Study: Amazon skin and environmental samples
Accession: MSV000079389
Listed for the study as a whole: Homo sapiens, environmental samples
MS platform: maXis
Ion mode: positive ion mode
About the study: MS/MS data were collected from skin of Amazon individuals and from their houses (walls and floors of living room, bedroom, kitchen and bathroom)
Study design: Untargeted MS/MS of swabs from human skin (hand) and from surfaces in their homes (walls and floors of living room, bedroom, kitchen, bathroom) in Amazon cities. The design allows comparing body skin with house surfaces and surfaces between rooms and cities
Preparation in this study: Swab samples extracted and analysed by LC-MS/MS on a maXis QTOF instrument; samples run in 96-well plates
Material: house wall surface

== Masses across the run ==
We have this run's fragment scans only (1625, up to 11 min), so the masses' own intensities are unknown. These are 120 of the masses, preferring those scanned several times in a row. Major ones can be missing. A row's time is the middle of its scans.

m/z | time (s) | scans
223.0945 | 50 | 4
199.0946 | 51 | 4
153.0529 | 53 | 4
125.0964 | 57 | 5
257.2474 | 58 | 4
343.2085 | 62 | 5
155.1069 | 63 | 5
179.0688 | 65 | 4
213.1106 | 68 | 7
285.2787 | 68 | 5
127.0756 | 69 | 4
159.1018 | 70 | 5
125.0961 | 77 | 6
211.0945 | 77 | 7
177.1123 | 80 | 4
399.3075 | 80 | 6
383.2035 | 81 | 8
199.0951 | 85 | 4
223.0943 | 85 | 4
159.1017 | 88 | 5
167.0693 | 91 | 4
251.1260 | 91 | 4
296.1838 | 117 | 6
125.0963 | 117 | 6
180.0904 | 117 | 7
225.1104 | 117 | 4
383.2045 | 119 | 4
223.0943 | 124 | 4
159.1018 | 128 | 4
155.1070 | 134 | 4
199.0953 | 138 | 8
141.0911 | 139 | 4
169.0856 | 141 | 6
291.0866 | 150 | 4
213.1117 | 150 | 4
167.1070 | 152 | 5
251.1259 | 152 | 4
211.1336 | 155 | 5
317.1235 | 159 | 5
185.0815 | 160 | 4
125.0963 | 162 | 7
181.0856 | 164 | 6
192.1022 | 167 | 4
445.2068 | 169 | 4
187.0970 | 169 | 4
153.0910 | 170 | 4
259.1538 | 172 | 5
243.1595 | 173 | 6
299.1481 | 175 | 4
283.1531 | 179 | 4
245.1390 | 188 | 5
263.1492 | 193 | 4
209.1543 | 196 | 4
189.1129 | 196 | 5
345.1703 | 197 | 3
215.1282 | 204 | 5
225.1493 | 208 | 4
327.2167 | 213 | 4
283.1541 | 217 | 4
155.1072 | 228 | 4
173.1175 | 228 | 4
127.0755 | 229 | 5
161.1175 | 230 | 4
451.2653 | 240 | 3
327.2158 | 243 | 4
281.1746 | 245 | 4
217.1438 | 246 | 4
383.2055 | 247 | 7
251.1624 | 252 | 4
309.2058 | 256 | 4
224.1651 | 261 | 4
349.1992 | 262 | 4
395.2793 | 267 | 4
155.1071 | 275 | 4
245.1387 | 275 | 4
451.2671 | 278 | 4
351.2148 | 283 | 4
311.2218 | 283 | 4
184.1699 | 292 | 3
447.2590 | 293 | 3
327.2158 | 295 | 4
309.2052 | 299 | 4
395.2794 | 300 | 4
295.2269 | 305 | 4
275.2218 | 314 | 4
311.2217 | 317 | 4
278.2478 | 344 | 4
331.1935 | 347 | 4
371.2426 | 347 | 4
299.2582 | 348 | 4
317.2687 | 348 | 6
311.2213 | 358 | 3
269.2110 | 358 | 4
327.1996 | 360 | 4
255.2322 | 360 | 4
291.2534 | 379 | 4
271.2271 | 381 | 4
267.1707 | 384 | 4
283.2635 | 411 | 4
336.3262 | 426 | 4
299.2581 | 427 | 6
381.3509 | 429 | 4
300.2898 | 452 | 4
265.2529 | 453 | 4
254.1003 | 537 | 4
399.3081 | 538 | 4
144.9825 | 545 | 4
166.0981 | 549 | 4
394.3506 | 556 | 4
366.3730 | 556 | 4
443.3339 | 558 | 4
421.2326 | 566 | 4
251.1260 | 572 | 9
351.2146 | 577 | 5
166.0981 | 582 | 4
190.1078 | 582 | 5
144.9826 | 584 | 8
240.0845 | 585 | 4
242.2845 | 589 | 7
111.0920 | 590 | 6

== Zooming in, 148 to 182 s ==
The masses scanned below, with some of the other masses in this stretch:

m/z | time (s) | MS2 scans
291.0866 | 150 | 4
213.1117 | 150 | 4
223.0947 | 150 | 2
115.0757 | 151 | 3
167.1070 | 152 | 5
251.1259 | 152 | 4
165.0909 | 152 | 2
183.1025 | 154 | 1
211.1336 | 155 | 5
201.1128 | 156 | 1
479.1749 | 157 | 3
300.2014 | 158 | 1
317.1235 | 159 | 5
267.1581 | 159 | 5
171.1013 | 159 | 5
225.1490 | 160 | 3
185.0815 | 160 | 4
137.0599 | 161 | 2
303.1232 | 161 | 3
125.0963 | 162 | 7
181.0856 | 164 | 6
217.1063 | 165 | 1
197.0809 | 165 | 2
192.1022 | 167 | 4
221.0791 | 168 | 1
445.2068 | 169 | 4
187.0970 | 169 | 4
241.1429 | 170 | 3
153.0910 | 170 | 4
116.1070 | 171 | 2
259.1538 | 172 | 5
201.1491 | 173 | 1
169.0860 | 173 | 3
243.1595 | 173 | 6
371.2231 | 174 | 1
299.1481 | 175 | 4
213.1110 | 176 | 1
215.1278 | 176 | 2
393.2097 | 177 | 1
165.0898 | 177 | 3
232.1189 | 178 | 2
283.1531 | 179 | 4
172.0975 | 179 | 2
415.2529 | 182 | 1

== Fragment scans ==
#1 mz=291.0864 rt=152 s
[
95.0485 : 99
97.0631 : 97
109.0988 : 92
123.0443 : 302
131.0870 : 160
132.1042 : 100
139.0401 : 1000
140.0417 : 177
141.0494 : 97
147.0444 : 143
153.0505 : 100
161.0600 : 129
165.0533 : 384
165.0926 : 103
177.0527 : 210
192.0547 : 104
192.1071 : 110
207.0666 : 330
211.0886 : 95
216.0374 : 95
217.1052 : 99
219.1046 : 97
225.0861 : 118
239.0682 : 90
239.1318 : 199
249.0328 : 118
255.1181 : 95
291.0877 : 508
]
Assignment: Composition C15H15O6+; not identified further. Estimated probability 1.00. Likely class: Flavonoids.
Candidates for C15H14O6 [M+H]+, with the chance of each: 0.24 epicatechin, Oc1cc(O)c2c(c1)OC(c1ccc(O)c(O)c1)C(O)C2 | 0.05 2-(2,3-dihydroxyphenyl)-3,4-dihydro-2H-chromene-3,5,7-triol, Oc1cc(O)c2c(c1)OC(c1cccc(O)c1O)C(O)C2 | 0.04 Oc1cc(O)c(CC2OC2c2ccc(O)c(O)c2)c(O)c1 | 0.67 something else

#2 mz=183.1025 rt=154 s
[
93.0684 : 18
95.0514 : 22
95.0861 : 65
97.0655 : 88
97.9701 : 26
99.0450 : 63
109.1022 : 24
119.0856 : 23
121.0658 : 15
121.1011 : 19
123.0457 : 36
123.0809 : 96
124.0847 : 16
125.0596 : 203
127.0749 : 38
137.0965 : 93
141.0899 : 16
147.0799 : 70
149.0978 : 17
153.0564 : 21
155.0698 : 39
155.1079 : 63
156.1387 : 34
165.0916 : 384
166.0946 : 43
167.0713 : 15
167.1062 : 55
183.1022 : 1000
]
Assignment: Composition C10H15O3+; not identified further. Estimated probability 1.00.

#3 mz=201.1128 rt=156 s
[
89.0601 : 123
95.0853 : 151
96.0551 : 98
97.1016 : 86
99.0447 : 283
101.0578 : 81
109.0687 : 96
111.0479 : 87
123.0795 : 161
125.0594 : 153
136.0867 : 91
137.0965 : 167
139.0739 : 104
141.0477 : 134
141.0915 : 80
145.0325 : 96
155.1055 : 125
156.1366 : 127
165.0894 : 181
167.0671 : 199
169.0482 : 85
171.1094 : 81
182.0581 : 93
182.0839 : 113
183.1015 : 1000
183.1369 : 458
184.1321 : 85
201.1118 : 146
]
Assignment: Composition C10H17O4+; not identified further. Estimated probability 0.97.

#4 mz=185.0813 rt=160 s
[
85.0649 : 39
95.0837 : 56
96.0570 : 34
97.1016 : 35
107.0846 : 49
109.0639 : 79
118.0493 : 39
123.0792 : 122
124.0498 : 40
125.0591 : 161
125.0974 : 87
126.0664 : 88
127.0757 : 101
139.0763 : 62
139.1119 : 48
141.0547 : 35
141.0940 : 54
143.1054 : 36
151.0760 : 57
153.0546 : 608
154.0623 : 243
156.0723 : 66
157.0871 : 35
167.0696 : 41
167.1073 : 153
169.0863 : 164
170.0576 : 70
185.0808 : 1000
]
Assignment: Composition C9H13O4+; not identified further. Possibly formed in the source. Estimated probability 1.00.

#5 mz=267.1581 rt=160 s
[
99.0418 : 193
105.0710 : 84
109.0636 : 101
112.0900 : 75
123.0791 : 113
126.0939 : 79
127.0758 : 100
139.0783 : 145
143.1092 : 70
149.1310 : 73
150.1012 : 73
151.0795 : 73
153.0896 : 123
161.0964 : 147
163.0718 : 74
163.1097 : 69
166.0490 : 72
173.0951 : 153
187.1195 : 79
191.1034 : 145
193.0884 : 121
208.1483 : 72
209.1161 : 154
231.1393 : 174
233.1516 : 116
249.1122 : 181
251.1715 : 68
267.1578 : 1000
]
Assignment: Composition C15H23O4+; not identified further. This scan alone may not settle the call.

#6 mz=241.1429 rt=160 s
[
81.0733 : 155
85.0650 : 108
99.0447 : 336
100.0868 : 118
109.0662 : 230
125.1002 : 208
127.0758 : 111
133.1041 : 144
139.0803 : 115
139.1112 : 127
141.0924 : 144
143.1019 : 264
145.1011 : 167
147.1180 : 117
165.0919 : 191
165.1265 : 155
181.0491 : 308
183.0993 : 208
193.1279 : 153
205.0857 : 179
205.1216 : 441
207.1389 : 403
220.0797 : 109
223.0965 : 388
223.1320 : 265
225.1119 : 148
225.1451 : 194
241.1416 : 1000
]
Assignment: Precursor loses H2O to 223.1320, 2 H2O to 205.1216. By mass alone: 165.0919 C10H13O2+, 127.0758 C7H11O2+, 99.0447 C5H7O2+. No formula scored well. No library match.

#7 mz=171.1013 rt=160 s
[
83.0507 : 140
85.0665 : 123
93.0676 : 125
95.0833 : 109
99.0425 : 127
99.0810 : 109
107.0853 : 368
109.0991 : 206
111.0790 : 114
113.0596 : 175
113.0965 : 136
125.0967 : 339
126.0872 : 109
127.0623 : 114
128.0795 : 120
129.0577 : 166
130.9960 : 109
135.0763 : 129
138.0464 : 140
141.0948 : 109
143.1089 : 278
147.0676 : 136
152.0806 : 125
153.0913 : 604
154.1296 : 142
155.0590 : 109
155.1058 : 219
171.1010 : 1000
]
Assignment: Precursor loses H2O to 153.0913, CH2O2 to 125.0967, C2H4O2 to 111.0790, CH2O2 + H2O to 107.0853. Composition C9H15O3+; not identified further.

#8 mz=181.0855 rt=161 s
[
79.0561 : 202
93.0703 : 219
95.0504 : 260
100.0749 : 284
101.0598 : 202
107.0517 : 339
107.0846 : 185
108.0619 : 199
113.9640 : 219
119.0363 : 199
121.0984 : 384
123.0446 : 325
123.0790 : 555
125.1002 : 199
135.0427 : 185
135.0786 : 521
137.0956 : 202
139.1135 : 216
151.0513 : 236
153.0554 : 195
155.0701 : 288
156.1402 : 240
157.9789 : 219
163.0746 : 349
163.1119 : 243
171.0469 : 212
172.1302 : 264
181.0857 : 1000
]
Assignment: Precursor loses H2O to 163.0746, CO2 to 137.0956, CH2O2 to 135.0786, C2H2O3 to 107.0846. Composition C10H13O3+; not identified further.

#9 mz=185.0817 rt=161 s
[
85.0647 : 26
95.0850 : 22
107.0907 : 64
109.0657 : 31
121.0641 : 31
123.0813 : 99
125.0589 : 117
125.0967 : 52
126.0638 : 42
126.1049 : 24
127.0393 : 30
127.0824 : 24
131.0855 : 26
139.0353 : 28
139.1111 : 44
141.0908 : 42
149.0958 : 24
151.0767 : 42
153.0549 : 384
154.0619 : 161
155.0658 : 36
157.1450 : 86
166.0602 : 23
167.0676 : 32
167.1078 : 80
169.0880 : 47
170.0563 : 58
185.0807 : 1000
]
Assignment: Precursor loses CH4O to 153.0549, CO2 to 141.0908. Likely 3,4,5-Trimethoxyphenol, COc1cc(O)cc(OC)c1OC or a close isomer (C9H12O4, [M+H]+). Estimated probability 0.72. Likely class: Phenols.
Candidates for C9H12O4 [M+H]+, with the chance of each: 0.22 3,4,5-Trimethoxyphenol, COc1cc(O)cc(OC)c1OC | 0.06 2,4,5-trimethoxyphenol, COc1cc(OC)c(OC)cc1O | 0.04 2,3,5-trimethoxyphenol, COc1cc(O)c(OC)c(OC)c1 | 0.68 something else

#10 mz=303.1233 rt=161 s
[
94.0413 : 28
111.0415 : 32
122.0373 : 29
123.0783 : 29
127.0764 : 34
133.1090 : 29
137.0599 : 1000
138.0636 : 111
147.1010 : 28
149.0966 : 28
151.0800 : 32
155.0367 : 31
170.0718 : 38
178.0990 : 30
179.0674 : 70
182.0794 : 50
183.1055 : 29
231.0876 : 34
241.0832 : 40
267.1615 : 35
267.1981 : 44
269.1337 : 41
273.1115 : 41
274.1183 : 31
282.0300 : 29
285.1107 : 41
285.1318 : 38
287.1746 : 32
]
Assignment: Likely formula C17H18O5 ([M+H]+, ion C17H19O5+). Estimated probability 0.89.

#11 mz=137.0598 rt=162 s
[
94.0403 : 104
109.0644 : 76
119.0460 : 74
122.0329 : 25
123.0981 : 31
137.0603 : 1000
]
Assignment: Precursor loses CO to 109.0644. Likely formula C8H8O2 ([M+H]+, ion C8H9O2+). Estimated probability 0.85.
Candidates for C8H8O2 [M+H]+, with the chance of each: 0.18 4-ethylcyclohexa-3,5-diene-1,2-dione, CCC1=CC(=O)C(=O)C=C1 | 0.15 2-propan-2-ylidenecyclopent-4-ene-1,3-dione, CC(C)=C1C(=O)C=CC1=O | 0.07 2,6-Dimethylbenzoquinone, CC1=CC(=O)C=C(C)C1=O | 0.60 something else

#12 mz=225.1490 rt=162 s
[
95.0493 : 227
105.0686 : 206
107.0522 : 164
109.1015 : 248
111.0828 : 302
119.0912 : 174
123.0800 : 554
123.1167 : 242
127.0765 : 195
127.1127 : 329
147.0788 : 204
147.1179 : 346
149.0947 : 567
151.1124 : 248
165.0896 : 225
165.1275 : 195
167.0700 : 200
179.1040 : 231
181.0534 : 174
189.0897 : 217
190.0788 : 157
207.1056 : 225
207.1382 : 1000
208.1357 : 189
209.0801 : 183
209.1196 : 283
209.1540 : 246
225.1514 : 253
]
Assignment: Precursor loses H2O to 207.1382, C2H4O2 to 165.1275. Likely formula C13H20O3 ([M+H]+, ion C13H21O3+).

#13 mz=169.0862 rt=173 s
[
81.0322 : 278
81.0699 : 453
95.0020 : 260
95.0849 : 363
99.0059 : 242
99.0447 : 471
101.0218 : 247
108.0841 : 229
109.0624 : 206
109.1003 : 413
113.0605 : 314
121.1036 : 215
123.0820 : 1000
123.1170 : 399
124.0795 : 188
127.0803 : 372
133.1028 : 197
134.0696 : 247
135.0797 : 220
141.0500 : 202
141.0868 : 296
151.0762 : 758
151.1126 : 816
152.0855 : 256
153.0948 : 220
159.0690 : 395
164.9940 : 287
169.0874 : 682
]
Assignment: Precursor loses H2O to 151.0762, C2H2O3 to 95.0849. Composition C9H13O3+; not identified further.

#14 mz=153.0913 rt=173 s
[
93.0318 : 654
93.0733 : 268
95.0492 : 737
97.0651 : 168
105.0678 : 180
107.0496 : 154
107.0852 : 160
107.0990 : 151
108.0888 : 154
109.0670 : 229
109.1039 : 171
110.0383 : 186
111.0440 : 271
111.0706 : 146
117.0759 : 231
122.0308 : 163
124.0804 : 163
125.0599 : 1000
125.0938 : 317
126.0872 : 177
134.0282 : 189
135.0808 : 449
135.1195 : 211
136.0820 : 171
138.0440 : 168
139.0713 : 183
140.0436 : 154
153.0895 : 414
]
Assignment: Precursor loses H2O to 135.0808, C2H4 to 125.0599, C3H6 to 111.0440, CH2O2 to 107.0852. Composition C9H13O2+; not identified further.

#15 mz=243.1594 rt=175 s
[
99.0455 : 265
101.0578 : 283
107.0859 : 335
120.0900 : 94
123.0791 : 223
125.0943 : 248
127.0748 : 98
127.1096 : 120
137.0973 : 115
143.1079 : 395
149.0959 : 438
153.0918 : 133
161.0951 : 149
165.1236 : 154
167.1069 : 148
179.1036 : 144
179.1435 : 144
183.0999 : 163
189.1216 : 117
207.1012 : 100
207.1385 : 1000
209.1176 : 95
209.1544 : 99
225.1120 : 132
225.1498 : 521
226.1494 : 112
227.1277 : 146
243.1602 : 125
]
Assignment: Precursor loses 2 H2O to 207.1385, CH2O2 + H2O to 179.1435. Composition C13H23O4+; not identified further. This scan alone may not settle the call. Estimated probability 0.96.

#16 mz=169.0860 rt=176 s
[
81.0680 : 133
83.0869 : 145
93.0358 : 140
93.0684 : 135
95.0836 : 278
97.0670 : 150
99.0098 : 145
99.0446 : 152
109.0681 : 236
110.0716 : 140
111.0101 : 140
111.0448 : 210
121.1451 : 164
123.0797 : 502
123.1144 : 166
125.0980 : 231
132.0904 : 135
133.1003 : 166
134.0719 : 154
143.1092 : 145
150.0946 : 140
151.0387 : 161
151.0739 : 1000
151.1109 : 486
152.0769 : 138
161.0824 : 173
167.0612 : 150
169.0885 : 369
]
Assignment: Precursor loses CH2O2 to 123.0797. Composition C9H13O3+; not identified further.

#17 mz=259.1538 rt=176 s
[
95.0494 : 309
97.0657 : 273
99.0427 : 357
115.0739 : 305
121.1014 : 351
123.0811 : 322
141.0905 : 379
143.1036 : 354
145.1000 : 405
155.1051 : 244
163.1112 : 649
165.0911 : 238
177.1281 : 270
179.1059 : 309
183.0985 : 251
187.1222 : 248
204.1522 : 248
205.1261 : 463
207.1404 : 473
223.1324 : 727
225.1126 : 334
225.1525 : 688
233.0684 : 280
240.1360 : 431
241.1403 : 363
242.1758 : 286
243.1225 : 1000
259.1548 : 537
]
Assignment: Precursor loses 2 H2O to 223.1324. Tentative composition C13H23O5+.

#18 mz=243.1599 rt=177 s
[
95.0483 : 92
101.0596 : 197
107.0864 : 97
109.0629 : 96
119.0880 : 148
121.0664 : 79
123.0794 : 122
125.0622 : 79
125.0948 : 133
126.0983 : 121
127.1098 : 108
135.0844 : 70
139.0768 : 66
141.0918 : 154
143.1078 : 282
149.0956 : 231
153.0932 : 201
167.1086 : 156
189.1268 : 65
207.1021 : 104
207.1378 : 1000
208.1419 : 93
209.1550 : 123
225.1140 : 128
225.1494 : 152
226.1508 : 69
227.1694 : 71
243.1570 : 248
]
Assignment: Precursor loses H2O to 225.1494, 2 H2O to 207.1378. Composition C13H23O4+; not identified further. This scan alone may not settle the call. Estimated probability 0.96.

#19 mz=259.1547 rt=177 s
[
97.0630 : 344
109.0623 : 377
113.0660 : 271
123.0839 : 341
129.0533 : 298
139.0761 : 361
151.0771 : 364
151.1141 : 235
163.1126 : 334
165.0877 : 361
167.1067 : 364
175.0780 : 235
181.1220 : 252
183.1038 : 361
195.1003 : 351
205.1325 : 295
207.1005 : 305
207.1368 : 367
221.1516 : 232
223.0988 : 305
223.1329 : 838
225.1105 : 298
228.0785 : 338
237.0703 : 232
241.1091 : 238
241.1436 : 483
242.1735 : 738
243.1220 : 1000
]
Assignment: Precursor loses H2O to 241.1436, 2 H2O to 223.1329. Likely formula C13H22O5 ([M+H]+, ion C13H23O5+).

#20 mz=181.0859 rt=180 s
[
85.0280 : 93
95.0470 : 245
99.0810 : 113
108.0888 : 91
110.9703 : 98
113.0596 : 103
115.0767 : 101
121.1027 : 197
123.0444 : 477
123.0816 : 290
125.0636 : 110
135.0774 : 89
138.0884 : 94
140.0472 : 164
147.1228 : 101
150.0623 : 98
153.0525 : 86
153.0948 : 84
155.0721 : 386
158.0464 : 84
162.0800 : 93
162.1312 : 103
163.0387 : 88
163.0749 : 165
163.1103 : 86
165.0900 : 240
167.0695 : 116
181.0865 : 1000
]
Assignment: Precursor loses H2O to 163.0749. Likely formula C10H12O3 ([M+H]+, ion C10H13O3+).

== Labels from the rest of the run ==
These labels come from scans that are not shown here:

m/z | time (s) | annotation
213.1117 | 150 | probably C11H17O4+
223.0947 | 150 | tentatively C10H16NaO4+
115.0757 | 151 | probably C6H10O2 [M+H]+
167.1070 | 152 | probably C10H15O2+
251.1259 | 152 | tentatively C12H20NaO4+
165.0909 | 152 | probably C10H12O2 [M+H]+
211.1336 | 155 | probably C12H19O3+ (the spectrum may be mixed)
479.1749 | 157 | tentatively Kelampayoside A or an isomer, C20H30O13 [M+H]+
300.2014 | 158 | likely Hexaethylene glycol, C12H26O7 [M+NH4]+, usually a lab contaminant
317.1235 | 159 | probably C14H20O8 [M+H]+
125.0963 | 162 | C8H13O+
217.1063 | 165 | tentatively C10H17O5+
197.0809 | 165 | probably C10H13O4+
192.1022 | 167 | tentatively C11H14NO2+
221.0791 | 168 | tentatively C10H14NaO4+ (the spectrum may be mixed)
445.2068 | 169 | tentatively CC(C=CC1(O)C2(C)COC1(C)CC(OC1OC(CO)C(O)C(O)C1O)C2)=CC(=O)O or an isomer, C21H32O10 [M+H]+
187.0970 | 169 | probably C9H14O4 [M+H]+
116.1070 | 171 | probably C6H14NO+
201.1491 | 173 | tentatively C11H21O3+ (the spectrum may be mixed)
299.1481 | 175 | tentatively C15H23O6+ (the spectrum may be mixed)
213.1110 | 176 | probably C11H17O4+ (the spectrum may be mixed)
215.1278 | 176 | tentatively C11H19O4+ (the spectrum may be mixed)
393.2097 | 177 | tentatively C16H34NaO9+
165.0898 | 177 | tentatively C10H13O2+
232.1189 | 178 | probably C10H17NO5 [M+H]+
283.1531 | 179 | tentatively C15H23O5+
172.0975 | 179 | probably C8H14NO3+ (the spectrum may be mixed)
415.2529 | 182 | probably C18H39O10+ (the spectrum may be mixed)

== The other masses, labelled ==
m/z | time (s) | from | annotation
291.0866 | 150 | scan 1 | C15H15O6+
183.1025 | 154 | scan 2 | C10H15O3+
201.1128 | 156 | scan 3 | C10H17O4+
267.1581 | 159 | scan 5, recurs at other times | probably C15H23O4+ (perhaps background, or a peak's tail)
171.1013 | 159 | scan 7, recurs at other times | probably C9H15O3+ (perhaps background, or a peak's tail)
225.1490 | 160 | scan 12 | probably C13H20O3 [M+H]+
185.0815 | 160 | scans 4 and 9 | likely 3,4,5-Trimethoxyphenol or an isomer, C9H12O4 [M+H]+
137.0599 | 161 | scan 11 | probably C8H8O2 [M+H]+
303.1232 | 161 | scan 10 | probably C17H18O5 [M+H]+
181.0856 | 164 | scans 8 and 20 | probably C10H12O3 [M+H]+
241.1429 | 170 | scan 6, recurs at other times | unlabelled (perhaps background, or a peak's tail)
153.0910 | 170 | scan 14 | probably C9H13O2+
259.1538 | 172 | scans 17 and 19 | probably C13H22O5 [M+H]+
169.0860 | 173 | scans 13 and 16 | probably C9H13O3+
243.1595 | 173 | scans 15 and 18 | probably C13H23O4+
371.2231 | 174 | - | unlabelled